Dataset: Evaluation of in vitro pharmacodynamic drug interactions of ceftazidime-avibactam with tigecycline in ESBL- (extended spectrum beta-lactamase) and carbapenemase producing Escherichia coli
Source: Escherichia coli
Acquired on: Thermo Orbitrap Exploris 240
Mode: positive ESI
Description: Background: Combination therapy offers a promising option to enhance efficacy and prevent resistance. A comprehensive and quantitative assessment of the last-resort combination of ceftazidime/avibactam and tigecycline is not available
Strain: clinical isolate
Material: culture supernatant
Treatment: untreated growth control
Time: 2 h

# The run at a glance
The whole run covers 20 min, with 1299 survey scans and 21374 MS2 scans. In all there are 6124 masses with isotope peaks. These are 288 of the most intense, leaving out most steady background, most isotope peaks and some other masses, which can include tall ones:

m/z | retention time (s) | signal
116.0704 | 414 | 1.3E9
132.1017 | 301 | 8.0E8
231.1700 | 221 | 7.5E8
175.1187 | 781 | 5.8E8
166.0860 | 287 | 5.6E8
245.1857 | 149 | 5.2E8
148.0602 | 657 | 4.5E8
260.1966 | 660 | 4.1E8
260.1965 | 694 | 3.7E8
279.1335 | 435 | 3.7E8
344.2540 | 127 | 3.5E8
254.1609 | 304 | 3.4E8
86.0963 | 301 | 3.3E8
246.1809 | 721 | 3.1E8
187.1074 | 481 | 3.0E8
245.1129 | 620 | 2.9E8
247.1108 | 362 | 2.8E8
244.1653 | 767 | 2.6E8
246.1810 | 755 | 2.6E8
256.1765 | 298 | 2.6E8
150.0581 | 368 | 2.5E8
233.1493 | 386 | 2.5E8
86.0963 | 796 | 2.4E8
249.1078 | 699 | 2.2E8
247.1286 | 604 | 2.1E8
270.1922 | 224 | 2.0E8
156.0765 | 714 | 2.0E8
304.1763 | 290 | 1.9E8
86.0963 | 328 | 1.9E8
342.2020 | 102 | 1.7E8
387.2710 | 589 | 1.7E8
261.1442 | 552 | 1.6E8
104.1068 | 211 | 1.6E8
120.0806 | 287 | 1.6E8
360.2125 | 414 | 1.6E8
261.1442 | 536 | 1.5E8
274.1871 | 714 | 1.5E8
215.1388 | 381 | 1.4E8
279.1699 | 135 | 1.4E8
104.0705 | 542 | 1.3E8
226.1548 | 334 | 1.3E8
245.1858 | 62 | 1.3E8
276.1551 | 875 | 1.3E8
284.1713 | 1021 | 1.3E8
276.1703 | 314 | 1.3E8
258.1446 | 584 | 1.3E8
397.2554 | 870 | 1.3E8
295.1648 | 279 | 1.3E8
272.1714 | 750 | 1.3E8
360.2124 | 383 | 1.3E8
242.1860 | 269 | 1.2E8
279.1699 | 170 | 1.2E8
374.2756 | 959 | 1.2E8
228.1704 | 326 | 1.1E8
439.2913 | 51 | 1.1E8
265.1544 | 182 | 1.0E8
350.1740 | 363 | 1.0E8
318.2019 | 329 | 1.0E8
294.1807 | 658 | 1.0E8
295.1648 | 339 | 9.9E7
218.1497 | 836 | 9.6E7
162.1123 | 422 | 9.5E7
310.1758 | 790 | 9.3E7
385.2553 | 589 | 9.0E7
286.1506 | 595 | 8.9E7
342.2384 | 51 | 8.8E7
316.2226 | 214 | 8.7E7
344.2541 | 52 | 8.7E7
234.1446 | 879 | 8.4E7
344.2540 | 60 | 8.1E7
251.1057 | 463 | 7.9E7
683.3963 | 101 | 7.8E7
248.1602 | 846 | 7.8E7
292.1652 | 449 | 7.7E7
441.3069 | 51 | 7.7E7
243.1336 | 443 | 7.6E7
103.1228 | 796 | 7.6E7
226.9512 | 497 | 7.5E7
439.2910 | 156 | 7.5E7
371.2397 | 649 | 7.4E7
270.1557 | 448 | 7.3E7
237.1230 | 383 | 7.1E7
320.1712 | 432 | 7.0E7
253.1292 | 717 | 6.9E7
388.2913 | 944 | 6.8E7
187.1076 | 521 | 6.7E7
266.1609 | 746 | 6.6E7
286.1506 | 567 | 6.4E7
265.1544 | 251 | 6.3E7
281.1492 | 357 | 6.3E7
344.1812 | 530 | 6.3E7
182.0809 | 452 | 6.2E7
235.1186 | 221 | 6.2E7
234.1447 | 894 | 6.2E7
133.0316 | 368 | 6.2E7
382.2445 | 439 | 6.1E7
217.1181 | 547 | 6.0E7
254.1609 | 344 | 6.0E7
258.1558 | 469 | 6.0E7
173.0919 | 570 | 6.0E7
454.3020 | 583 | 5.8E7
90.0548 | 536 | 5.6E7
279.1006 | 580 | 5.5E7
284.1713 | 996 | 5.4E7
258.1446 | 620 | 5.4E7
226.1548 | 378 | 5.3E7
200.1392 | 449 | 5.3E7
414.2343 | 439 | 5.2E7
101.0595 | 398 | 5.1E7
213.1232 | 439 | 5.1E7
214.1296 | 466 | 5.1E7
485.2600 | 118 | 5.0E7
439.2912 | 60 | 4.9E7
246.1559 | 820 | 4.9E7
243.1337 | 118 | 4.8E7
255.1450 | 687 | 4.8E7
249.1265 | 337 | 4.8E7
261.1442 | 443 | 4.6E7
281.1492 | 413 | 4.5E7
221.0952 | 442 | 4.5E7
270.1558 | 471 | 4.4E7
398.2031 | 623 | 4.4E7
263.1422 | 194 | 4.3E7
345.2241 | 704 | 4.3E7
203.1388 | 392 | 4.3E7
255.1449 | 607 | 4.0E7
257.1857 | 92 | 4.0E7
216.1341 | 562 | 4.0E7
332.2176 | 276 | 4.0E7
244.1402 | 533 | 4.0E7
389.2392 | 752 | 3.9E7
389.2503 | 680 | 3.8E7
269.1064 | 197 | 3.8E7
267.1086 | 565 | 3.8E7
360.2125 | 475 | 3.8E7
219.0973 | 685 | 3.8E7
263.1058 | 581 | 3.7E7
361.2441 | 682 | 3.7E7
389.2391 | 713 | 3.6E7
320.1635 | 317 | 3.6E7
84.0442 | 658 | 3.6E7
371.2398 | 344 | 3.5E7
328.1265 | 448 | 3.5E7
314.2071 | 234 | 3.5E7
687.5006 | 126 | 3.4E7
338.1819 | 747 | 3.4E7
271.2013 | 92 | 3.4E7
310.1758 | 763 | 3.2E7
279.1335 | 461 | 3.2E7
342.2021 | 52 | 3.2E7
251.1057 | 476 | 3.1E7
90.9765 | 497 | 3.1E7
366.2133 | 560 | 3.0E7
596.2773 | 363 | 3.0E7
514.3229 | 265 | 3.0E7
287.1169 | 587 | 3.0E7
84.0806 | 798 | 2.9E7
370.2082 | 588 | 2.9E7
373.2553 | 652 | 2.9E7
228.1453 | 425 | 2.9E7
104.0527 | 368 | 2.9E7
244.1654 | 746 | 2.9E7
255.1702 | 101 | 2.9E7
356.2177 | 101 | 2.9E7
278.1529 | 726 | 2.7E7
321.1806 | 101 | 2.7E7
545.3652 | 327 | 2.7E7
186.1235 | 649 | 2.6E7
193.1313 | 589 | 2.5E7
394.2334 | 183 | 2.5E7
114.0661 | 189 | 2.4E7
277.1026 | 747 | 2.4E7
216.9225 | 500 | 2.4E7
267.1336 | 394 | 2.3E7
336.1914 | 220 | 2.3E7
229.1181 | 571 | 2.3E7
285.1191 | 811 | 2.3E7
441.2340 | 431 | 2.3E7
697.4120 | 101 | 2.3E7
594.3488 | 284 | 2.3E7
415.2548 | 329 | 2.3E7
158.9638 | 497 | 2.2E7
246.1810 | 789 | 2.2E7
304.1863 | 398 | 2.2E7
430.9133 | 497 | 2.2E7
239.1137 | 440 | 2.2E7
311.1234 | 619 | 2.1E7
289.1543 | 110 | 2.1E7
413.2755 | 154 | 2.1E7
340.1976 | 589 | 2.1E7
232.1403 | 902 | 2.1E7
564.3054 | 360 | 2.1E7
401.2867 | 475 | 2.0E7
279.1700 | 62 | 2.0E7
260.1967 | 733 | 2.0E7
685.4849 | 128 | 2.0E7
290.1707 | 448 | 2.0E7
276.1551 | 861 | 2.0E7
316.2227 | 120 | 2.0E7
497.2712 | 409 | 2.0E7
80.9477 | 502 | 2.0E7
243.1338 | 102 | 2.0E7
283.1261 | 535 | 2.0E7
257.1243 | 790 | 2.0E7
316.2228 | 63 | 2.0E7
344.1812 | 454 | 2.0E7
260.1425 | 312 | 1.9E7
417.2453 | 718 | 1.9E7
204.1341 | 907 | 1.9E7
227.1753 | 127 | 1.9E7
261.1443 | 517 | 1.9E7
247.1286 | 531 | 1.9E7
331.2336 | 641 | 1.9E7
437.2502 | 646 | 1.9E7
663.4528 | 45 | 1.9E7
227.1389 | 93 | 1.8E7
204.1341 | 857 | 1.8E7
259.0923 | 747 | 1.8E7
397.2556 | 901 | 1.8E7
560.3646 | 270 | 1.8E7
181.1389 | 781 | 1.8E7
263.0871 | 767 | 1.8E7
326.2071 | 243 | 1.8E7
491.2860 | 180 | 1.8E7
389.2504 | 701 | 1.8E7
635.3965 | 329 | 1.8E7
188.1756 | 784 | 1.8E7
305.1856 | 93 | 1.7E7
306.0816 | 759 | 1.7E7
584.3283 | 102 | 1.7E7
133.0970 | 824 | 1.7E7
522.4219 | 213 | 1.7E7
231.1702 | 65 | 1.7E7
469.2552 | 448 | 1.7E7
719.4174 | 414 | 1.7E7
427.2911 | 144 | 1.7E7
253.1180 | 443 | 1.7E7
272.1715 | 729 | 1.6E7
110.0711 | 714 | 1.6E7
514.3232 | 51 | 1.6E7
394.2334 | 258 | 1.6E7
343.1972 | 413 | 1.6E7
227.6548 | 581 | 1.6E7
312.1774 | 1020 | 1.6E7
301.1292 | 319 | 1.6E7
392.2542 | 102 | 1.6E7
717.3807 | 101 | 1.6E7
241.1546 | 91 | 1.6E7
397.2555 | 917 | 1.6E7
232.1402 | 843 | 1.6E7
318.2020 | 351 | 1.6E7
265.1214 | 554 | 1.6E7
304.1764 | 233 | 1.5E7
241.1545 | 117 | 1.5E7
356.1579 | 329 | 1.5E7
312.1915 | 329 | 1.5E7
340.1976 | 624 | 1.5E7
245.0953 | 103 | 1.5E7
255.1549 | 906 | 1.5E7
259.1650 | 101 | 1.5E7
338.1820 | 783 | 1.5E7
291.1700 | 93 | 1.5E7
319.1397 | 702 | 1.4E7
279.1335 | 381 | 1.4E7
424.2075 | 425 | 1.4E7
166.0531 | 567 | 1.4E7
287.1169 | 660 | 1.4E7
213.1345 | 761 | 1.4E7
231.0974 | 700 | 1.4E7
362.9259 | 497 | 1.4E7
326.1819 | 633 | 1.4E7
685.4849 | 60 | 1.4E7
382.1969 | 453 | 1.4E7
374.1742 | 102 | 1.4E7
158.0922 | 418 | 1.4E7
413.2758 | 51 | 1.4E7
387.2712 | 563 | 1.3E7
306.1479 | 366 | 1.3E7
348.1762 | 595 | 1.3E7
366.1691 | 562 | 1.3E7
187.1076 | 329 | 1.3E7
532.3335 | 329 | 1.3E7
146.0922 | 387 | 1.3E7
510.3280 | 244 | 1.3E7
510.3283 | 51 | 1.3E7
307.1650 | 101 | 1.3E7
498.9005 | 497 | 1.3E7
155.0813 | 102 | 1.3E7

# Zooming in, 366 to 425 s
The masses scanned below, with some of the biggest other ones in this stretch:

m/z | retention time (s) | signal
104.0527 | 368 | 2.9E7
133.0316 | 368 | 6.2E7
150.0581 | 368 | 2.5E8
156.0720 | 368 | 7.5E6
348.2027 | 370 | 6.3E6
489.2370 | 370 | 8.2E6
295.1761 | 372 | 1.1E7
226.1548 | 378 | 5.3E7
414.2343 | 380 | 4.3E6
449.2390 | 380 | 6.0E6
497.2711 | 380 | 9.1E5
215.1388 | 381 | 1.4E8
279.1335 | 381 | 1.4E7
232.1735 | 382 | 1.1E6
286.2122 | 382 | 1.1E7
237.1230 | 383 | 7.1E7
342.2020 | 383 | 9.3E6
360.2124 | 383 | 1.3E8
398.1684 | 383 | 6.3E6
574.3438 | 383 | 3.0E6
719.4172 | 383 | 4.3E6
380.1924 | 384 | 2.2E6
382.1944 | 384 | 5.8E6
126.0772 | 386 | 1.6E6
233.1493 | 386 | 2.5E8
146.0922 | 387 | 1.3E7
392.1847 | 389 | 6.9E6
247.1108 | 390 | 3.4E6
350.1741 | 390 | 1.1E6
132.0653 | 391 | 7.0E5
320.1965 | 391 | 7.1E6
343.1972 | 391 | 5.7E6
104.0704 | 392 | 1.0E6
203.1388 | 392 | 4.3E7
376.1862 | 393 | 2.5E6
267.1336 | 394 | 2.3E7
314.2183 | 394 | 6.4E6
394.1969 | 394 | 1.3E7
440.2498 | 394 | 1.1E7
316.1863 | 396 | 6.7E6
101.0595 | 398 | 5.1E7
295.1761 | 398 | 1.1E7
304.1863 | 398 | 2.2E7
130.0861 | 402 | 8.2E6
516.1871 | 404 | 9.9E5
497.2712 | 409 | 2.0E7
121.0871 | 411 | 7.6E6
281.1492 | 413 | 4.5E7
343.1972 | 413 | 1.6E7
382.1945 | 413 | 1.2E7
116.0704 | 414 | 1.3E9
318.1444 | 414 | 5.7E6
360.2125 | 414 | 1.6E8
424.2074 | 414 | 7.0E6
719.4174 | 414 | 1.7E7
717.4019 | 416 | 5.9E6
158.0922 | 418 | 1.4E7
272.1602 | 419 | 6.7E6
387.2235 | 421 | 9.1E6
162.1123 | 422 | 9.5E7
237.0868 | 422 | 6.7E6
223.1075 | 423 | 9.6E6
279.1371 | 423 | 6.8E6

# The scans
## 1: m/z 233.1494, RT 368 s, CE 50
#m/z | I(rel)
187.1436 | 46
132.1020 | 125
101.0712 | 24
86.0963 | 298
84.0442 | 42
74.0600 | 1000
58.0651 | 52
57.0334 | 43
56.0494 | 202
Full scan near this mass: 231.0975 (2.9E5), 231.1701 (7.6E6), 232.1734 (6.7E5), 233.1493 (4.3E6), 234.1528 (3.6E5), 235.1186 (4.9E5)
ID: Ion C10H21N2O4+, likely [M+H]+ of C10H20N2O4; structure open. Estimated probability 0.99.
Peaks:
  187.1436: C9H19N2O2+ loss of CH2O2
  132.1020: C6H14NO2+
  86.0963: C5H12N+
  84.0442: C4H6NO+
  74.0600: C3H8NO+
  58.0651: C3H8N+
  57.0334: C3H5O+
  56.0494: C3H6N+

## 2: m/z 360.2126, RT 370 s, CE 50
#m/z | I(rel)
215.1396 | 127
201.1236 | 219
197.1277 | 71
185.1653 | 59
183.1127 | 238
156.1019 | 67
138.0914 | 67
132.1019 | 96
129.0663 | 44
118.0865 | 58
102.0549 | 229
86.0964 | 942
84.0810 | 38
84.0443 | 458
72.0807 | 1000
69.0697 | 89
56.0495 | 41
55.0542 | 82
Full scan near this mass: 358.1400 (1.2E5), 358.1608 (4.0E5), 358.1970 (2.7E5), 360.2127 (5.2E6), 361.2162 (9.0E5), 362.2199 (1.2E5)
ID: [M+H]+ of C16H29N3O6; a weak lead is Glu-Val-Leu, CC(C)CC(NC(=O)C(NC(=O)C(N)CCC(=O)O)C(C)C)C(=O)O or something close to it. Estimated probability 0.52.
Peaks:
  215.1396: C10H19N2O3+
  201.1236: C9H17N2O3+
  197.1277: C10H17N2O2+
  185.1653: C10H21N2O+
  183.1127: C9H15N2O2+
  156.1019: C8H14NO2+
  138.0914: C8H12NO+
  132.1019: C6H14NO2+
  129.0663: C5H9N2O2+
  118.0865: C5H12NO2+
  102.0549: C4H8NO2+
  86.0964: C5H12N+
  84.0443: C4H6NO+
  72.0807: C4H10N+
  69.0697: C5H9+
  56.0495: C3H6N+
  55.0542: C4H7+

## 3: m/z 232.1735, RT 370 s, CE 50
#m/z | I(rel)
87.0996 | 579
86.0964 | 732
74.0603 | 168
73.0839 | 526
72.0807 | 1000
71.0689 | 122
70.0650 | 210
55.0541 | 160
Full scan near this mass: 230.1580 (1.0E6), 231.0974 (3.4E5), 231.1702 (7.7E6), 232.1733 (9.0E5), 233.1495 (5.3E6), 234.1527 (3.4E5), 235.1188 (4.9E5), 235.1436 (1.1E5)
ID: [M+H]+ of C11H22N2O3; a weak lead is ValylIsoleucine, CCC(C)C(NC(=O)C(N)C(C)C)C(=O)O or something close to it. What was isolated is the M+1 isotope of that ion. Estimated probability 0.51.

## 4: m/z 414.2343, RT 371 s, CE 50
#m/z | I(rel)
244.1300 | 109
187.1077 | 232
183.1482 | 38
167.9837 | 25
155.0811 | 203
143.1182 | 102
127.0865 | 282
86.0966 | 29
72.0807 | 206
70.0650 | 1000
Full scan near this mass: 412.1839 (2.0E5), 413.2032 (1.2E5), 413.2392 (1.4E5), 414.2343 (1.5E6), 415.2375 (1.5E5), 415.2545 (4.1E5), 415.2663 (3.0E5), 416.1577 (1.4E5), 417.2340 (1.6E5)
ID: [M+H]+ of C18H31N5O6; a weak lead is CC(N)C(=O)NC(C(=O)NCC(=O)N1CCCC1C(=O)NC(C)C(=O)O)C(C)C or something close to it. Estimated probability 0.51.
Ranked candidates for C18H31N5O6 [M+H]+:
  CC(N)C(=O)NC(C(=O)NCC(=O)N1CCCC1C(=O)NC(C)C(=O)O)C(C)C, p=0.39
  CC(NC(=O)C1CCCN1C(=O)CNC(=O)C(C)NC(=O)C(N)C(C)C)C(=O)O (in silico), p=0.03
  something else, p=0.58
Peaks:
  187.1077: C8H15N2O3+
  155.0811: C7H11N2O2+
  143.1182: C7H15N2O+
  127.0865: C6H11N2O+
  72.0807: C4H10N+
  70.0650: C4H8N+

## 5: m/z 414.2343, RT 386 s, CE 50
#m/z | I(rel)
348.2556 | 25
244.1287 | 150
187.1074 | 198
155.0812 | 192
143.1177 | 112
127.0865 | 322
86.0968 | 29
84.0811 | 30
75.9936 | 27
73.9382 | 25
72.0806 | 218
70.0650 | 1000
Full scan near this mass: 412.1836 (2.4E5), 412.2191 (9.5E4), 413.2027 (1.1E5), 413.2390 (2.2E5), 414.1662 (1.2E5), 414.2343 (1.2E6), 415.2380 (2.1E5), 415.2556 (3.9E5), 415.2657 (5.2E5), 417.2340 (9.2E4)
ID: [M+H]+ of C18H31N5O6; a weak lead is CC(N)C(=O)NC(C(=O)NCC(=O)N1CCCC1C(=O)NC(C)C(=O)O)C(C)C or something close to it. Estimated probability 0.51.
Ranked candidates for C18H31N5O6 [M+H]+:
  CC(N)C(=O)NC(C(=O)NCC(=O)N1CCCC1C(=O)NC(C)C(=O)O)C(C)C, p=0.39
  CC(NC(=O)C1CCCN1C(=O)CNC(=O)C(C)NC(=O)C(N)C(C)C)C(=O)O (in silico), p=0.03
  something else, p=0.58
Peaks:
  244.1287: C10H18N3O4+
  187.1074: C8H15N2O3+
  155.0812: C7H11N2O2+
  143.1177: C7H15N2O+
  127.0865: C6H11N2O+
  72.0806: C4H10N+
  70.0650: C4H8N+

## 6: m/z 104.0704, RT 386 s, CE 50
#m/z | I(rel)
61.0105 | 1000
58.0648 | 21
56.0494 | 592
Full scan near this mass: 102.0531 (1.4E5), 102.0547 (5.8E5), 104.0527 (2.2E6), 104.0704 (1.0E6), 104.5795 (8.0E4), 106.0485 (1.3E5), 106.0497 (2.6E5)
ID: Ion C4H10NO2+, likely [M+H]+ of C4H9NO2; structure open. Much of the strong signal is not assigned to this ion. The spectrum may be mixed.

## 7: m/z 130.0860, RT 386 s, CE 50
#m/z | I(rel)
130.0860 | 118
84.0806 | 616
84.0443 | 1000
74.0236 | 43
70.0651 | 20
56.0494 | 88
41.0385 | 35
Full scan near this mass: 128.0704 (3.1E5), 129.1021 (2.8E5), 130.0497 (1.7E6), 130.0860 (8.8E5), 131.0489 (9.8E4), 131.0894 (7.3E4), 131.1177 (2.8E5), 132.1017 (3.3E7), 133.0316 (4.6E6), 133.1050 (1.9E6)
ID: [M+H]+ of C6H11NO2; best candidate, uncertain: Pipecolic acid, O=C(O)C1CCCCN1. Estimated probability 0.69. The spectrum may be mixed.
Ranked candidates for C6H11NO2 [M+H]+:
  Pipecolic acid, O=C(O)C1CCCCN1, p=0.69
  something else, p=0.31
Peaks:
  130.0860: precursor
  84.0806: C5H10N+ loss of CH2O2
  84.0443: C4H6NO+ loss of C2H6O
  74.0236: C2H4NO2+ loss of C4H8
  56.0494: C3H6N+ loss of C3H6O2

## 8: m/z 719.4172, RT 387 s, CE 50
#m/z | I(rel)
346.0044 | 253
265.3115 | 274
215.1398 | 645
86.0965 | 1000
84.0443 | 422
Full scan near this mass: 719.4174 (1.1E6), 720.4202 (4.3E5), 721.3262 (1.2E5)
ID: This mass peaks at the same time as that of scan 2, and together they fit one molecule, C16H29N3O6, as [M+H]+ there and [2M+H]+ here. The ion is then C32H59N6O12+.
Peaks:
  215.1398: C10H19N2O3+
  86.0965: C5H12N+
  84.0443: C4H6NO+

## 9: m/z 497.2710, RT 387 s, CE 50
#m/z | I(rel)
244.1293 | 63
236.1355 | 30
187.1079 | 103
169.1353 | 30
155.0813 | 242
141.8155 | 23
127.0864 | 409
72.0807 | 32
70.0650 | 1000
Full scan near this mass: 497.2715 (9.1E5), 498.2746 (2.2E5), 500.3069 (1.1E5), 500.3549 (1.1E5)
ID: [M+H]+ of C22H36N6O7; a weak lead is CC(NC(=O)C1CCCN1C(=O)CNC(=O)C(NC(=O)C1CCCN1C(=O)CN)C(C)C)C(=O)O or something close to it. Estimated probability 0.55. Class: Polypeptides.
Peaks:
  244.1293: C10H18N3O4+
  187.1079: C8H15N2O3+
  155.0813: C7H11N2O2+
  127.0864: C6H11N2O+
  70.0650: C4H8N+

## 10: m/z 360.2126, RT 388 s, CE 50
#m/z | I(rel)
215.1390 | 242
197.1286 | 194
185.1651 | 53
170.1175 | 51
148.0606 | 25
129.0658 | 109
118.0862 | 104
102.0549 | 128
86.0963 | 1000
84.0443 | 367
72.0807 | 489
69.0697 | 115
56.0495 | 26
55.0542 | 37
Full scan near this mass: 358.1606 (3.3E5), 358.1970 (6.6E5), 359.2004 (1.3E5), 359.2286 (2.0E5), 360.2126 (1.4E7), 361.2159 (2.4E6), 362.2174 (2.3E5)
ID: [M+H]+ of C16H29N3O6; a weak lead is Glu-Ile-Val, CCC(C)C(NC(=O)C(N)CCC(=O)O)C(=O)NC(C(=O)O)C(C)C or something close to it. Estimated probability 0.51. Class: Polypeptides.
Ranked candidates for C16H29N3O6 [M+H]+:
  Glu-Ile-Val, CCC(C)C(NC(=O)C(N)CCC(=O)O)C(=O)NC(C(=O)O)C(C)C, p=0.34
  Glu-Leu-Val, CC(C)CC(NC(=O)C(N)CCC(=O)O)C(=O)NC(C(=O)O)C(C)C, p=0.09
  something else, p=0.57
Peaks:
  215.1390: C10H19N2O3+
  197.1286: C10H17N2O2+
  185.1651: C10H21N2O+
  170.1175: C9H16NO2+
  129.0658: C5H9N2O2+
  118.0862: C5H12NO2+
  102.0549: C4H8NO2+
  86.0963: C5H12N+
  84.0443: C4H6NO+
  72.0807: C4H10N+
  69.0697: C5H9+

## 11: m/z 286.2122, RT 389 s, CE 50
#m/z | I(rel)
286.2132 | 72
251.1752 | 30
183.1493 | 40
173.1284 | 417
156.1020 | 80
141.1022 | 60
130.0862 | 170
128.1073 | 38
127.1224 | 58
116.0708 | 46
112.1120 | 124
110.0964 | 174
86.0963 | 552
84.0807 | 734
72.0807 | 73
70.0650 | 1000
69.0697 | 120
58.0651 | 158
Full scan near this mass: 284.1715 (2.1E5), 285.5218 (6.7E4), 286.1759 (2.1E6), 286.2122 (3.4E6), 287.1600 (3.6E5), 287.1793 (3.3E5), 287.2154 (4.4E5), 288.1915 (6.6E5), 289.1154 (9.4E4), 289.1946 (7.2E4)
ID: Tentative composition C14H28N3O3+. Estimated probability 0.82.
Peaks:
  286.2132: precursor
  183.1493: C10H19N2O+
  173.1284: C8H17N2O2+
  156.1020: C8H14NO2+
  141.1022: C7H13N2O+
  130.0862: C6H12NO2+
  127.1224: C7H15N2+
  116.0708: C5H10NO2+
  112.1120: C7H14N+
  110.0964: C7H12N+
  86.0963: C5H12N+
  84.0807: C5H10N+
  72.0807: C4H10N+
  70.0650: C4H8N+
  69.0697: C5H9+
  58.0651: C3H8N+

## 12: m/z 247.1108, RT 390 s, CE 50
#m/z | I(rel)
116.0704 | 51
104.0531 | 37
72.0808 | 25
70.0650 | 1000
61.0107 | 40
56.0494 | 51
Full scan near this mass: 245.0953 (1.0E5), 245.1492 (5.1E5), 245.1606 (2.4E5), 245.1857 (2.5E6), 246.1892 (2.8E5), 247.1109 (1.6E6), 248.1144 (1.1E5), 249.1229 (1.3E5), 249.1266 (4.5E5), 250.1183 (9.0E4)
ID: [M+H]+ of C10H18N2O3S; probably Methionylproline, CSCCC(N)C(=O)N1CCCC1C(=O)O or a near isomer. Estimated probability 0.73. Class: Carboxylic acids and derivatives.
Peaks:
  116.0704: C5H10NO2+
  70.0650: C4H8N+
  56.0494: C3H6N+

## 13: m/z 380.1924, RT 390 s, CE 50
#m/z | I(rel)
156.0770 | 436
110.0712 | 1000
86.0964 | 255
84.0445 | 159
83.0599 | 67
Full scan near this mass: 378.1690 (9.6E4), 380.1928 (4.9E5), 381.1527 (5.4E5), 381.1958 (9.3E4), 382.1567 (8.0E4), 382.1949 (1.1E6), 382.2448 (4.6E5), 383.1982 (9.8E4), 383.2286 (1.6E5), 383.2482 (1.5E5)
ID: Tentative composition C17H26N5O5+. Estimated probability 0.84.
Peaks:
  156.0770: C6H10N3O2+
  110.0712: C5H8N3+
  86.0964: C5H12N+
  84.0445: C4H6NO+
  83.0599: C4H7N2+

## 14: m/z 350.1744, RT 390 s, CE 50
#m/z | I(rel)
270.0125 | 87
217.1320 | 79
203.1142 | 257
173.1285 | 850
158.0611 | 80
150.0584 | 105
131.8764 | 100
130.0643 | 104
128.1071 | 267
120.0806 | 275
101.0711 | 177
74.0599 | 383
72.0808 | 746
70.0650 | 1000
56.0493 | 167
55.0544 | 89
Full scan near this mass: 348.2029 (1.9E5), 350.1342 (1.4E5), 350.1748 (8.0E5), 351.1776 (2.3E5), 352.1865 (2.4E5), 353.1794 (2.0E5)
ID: [M+H]+ of C14H27N3O5S; a weak lead is Thr-Val-Met, CSCCC(NC(=O)C(NC(=O)C(N)C(C)O)C(C)C)C(=O)O or something close to it. Estimated probability 0.63.
Peaks:
  173.1285: C8H17N2O2+
  150.0584: C5H12NO2S+
  130.0643: C9H8N+
  128.1071: C7H14NO+
  120.0806: C8H10N+
  101.0711: C4H9N2O+
  74.0599: C3H8NO+
  72.0808: C4H10N+
  70.0650: C4H8N+
  56.0493: C3H6N+
  55.0544: C4H7+

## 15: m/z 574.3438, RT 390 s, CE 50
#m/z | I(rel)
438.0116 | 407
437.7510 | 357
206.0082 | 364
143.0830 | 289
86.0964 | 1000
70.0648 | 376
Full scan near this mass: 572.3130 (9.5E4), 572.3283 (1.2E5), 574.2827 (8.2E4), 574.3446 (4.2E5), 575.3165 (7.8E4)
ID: Tentative composition C26H48N5O9+. This ion alone may not settle the call. Estimated probability 0.79.
Peaks:
  86.0964: C5H12N+
  70.0648: C4H8N+

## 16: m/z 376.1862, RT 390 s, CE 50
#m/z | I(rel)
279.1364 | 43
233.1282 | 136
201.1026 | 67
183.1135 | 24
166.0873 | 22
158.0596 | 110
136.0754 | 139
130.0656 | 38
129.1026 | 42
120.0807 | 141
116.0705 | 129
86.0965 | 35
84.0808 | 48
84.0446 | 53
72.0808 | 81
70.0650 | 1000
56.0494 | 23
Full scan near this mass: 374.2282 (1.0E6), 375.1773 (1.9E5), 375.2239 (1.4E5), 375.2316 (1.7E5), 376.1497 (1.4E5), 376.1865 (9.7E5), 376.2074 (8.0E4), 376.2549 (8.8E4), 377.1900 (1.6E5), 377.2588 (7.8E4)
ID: [M+H]+ of C19H25N3O5; a weak lead is Pro-Tyr-Pro, O=C(NC(Cc1ccc(O)cc1)C(=O)N1CCCC1C(=O)O)C1CCCN1 or something close to it. Estimated probability 0.51.
Ranked candidates for C19H25N3O5 [M+H]+:
  Pro-Tyr-Pro, O=C(NC(Cc1ccc(O)cc1)C(=O)N1CCCC1C(=O)O)C1CCCN1, p=0.24
  something else, p=0.76
Peaks:
  233.1282: C13H17N2O2+
  201.1026: C12H13N2O+
  158.0596: C10H8NO+
  136.0754: C8H10NO+
  129.1026: C6H13N2O+
  120.0807: C8H10N+
  116.0705: C5H10NO2+
  84.0808: C5H10N+
  84.0446: C4H6NO+
  72.0808: C4H10N+
  70.0650: C4H8N+

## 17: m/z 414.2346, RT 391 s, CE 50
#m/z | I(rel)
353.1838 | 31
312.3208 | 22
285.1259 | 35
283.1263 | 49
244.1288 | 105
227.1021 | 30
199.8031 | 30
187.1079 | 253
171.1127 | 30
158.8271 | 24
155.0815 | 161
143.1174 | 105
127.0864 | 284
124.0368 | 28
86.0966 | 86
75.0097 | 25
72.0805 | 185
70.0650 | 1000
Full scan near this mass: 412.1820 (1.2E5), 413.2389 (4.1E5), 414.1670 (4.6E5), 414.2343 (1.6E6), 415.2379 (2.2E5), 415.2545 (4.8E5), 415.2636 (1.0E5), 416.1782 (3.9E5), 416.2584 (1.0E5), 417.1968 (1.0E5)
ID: [M+H]+ of C18H31N5O6; a weak lead is CC(N)C(=O)NC(C(=O)NCC(=O)N1CCCC1C(=O)NC(C)C(=O)O)C(C)C or something close to it. Estimated probability 0.51.
Ranked candidates for C18H31N5O6 [M+H]+:
  CC(N)C(=O)NC(C(=O)NCC(=O)N1CCCC1C(=O)NC(C)C(=O)O)C(C)C, p=0.39
  CC(NC(=O)C1CCCN1C(=O)CNC(=O)C(C)NC(=O)C(N)C(C)C)C(=O)O (in silico), p=0.03
  something else, p=0.58
Peaks:
  244.1288: C10H18N3O4+
  187.1079: C8H15N2O3+
  155.0815: C7H11N2O2+
  143.1174: C7H15N2O+
  127.0864: C6H11N2O+
  86.0966: C5H12N+
  72.0805: C4H10N+
  70.0650: C4H8N+

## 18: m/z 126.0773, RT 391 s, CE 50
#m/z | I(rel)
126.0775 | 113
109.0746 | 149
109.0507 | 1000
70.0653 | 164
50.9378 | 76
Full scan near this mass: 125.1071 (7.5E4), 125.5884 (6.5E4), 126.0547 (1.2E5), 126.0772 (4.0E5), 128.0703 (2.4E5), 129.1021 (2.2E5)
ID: Ion C4H8N5+, likely [M+H]+ of C4H7N5; structure open. Estimated probability 0.86.
Ranked candidates for C4H7N5 [M+H]+:
  4-amino-1H-imidazole-5-carboximidamide, N=C(N)c1[nH]cnc1N, p=0.45
  something else, p=0.55
Peaks:
  126.0775: precursor
  109.0507: C4H5N4+ loss of NH3

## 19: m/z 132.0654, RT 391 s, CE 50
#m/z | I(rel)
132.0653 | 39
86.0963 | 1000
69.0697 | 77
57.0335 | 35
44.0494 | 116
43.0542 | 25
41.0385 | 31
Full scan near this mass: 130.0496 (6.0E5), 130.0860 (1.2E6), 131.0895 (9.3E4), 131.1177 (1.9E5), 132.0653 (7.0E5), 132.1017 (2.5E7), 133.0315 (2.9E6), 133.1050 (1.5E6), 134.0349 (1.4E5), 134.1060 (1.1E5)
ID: Ion formula C5H10NO3+; adduct and structure open. Much of the strong signal is not assigned to this ion. The spectrum may be mixed.

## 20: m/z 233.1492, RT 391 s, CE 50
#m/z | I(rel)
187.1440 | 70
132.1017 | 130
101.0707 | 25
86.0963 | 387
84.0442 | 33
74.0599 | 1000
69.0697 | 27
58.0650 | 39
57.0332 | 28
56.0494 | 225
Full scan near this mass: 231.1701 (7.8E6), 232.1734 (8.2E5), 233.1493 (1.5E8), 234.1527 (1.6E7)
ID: Ion C10H21N2O4+, likely [M+H]+ of C10H20N2O4; structure open. Estimated probability 0.99. Class: Carboxylic acids and derivatives.
Peaks:
  187.1440: C9H19N2O2+ loss of CH2O2
  132.1017: C6H14NO2+
  86.0963: C5H12N+
  74.0599: C3H8NO+
  56.0494: C3H6N+

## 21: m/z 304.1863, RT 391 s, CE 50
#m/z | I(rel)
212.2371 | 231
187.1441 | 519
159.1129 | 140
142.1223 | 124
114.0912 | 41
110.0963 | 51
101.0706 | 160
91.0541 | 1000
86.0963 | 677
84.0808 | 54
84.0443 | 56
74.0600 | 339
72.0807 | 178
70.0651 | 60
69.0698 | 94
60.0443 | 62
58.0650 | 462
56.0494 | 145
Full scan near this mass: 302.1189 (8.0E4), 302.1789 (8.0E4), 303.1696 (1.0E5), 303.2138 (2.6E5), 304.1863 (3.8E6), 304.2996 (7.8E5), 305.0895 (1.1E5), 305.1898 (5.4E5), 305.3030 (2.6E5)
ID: [M+H]+ of C13H25N3O5; a weak lead is Thr-Ile-Ala, CCC(C)C(NC(=O)C(N)C(C)O)C(=O)NC(C)C(=O)O or something close to it. Estimated probability 0.61.
Peaks:
  187.1441: C9H19N2O2+
  159.1129: C7H15N2O2+
  142.1223: C8H16NO+
  114.0912: C6H12NO+
  110.0963: C7H12N+
  101.0706: C4H9N2O+
  91.0541: C7H7+
  86.0963: C5H12N+
  84.0808: C5H10N+
  84.0443: C4H6NO+
  74.0600: C3H8NO+
  72.0807: C4H10N+
  70.0651: C4H8N+
  69.0698: C5H9+
  60.0443: C2H6NO+
  58.0650: C3H8N+
  56.0494: C3H6N+

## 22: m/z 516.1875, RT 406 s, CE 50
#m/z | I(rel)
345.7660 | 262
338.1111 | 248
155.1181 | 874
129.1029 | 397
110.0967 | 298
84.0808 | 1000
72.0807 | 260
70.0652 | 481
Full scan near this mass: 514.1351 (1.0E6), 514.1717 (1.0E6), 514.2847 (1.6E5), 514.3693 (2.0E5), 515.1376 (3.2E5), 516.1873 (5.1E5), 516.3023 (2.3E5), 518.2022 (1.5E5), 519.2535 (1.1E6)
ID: By mass alone: 155.1181 C8H15N2O+, 110.0967 C7H12N+, 84.0808 C5H10N+, 72.0807 C4H10N+, 70.0652 C4H8N+. Formula: undetermined. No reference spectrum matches.

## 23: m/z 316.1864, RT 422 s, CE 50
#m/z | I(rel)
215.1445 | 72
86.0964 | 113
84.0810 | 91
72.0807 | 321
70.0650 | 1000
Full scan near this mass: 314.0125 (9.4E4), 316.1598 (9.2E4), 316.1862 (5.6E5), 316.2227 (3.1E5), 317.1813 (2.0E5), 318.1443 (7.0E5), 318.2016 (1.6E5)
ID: Ion formula C14H26N3O5+; adduct and structure open. Estimated probability 0.99.
Peaks:
  86.0964: C5H12N+
  84.0810: C5H10N+
  72.0807: C4H10N+
  70.0650: C4H8N+

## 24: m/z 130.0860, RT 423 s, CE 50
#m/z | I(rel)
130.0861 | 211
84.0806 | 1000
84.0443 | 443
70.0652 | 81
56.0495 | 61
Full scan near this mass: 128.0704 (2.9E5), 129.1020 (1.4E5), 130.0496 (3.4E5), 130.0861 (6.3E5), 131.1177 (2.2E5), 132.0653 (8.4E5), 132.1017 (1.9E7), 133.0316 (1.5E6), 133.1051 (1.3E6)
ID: Ion formula C6H12NO2+; adduct and structure open. Estimated probability 1.00. Class: Carboxylic acids and derivatives. Possibly formed in the source.
Peaks:
  130.0861: precursor
  84.0806: C5H10N+ loss of CH2O2
  84.0443: C4H6NO+ loss of C2H6O
  70.0652: C4H8N+ loss of C2H4O2
  56.0495: C3H6N+ loss of C3H6O2

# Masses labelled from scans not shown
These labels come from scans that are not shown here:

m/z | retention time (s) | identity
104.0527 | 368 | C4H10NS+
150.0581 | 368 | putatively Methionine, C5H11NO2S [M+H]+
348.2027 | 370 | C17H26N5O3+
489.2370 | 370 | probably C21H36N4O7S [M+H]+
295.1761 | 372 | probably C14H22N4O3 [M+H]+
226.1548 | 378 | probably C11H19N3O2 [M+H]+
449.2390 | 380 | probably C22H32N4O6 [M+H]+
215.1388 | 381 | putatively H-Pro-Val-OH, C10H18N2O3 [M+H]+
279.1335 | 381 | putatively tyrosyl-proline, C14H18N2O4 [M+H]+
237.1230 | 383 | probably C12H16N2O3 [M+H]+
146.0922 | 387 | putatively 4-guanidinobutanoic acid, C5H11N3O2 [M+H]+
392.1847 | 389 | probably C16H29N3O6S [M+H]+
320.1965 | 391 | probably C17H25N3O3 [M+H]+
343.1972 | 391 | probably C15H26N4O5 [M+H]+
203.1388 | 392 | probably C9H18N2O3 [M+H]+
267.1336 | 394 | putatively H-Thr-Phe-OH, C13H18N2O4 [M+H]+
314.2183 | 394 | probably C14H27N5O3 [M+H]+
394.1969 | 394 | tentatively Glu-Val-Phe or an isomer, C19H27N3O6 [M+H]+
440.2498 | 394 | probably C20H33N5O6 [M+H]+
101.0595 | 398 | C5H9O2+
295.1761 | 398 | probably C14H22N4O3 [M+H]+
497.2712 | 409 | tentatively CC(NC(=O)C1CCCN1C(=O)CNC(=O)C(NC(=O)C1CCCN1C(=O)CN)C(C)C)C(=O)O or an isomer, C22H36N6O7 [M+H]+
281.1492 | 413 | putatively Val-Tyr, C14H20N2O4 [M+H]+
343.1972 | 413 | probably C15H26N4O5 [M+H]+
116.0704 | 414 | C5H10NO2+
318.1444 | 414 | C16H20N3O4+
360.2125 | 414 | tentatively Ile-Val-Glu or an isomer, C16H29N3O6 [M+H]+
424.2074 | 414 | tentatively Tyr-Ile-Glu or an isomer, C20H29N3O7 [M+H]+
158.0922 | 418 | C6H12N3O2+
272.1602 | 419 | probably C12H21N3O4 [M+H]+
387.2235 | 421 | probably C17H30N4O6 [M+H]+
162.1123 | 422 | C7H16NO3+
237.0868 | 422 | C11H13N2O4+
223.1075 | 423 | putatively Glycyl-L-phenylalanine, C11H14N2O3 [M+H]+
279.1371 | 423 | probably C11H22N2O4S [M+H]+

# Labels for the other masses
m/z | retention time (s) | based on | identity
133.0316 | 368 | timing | probably [M+H-NH3]+ of the molecule that gives 150.0581 (putatively Methionine)
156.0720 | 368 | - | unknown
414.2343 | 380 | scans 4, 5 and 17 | tentatively CC(N)C(=O)NC(C(=O)NCC(=O)N1CCCC1C(=O)NC(C)C(=O)O)C(C)C or an isomer, C18H31N5O6 [M+H]+
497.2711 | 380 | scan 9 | tentatively CC(NC(=O)C1CCCN1C(=O)CNC(=O)C(NC(=O)C1CCCN1C(=O)CN)C(C)C)C(=O)O or an isomer, C22H36N6O7 [M+H]+
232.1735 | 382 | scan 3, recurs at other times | perhaps an isotope peak of C11H23N2O3+ (perhaps background, or a peak's tail)
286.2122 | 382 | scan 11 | tentatively C14H28N3O3+
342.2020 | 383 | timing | probably [M+H-H2O]+ of the molecule that gives 360.2124 (tentatively Glu-Val-Leu or an isomer)
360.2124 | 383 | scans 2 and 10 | tentatively Glu-Val-Leu or an isomer, C16H29N3O6 [M+H]+
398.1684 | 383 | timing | probably [M+K]+ of the molecule that gives 360.2124 (tentatively Glu-Val-Leu or an isomer)
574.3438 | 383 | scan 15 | tentatively C26H48N5O9+
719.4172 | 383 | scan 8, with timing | probably [2M+H]+ of the molecule that gives 360.2124 (tentatively Glu-Val-Leu or an isomer)
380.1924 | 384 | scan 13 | tentatively C17H26N5O5+
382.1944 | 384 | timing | probably [M+Na]+ of the molecule that gives 360.2124 (tentatively Glu-Val-Leu or an isomer)
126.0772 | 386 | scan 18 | probably C4H7N5 [M+H]+
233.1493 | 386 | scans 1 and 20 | probably C10H20N2O4 [M+H]+
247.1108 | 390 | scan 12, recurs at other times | likely Methionylproline or an isomer, C10H18N2O3S [M+H]+ (perhaps background, or a peak's tail)
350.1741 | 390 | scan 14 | tentatively Thr-Val-Met or an isomer, C14H27N3O5S [M+H]+
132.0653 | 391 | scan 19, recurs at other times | probably C5H10NO3+ (the spectrum may be mixed) (perhaps background, or a peak's tail)
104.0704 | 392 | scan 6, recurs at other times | probably C4H9NO2 [M+H]+ (the spectrum may be mixed) (perhaps background, or a peak's tail)
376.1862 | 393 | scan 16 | tentatively Pro-Tyr-Pro or an isomer, C19H25N3O5 [M+H]+
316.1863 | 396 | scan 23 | C14H26N3O5+
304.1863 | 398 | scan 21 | tentatively Thr-Ile-Ala or an isomer, C13H25N3O5 [M+H]+
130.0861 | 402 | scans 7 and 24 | tentatively Pipecolic acid, C6H11NO2 [M+H]+ (the spectrum may be mixed)
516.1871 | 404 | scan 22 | unknown
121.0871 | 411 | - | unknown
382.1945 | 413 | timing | probably [M+Na]+ of the molecule that gives 360.2125 (tentatively Ile-Val-Glu or an isomer)
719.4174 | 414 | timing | probably [2M+H]+ of the molecule that gives 360.2125 (tentatively Ile-Val-Glu or an isomer)
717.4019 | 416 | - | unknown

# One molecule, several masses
- At 368 s, 2 masses probably come from one molecule, putatively Methionine (C5H11NO2S): 150.0581 [M+H]+ and 133.0316 [M+H-NH3]+.
- At 383 s, 5 masses probably come from one molecule, tentatively Glu-Val-Leu or an isomer (C16H29N3O6): 360.2124 [M+H]+, 382.1944 [M+Na]+, 398.1684 [M+K]+, 342.2020 [M+H-H2O]+ and 719.4172 [2M+H]+.
- At 414 s, 3 masses probably come from one molecule, tentatively Ile-Val-Glu or an isomer (C16H29N3O6): 360.2125 [M+H]+, 382.1945 [M+Na]+ and 719.4174 [2M+H]+.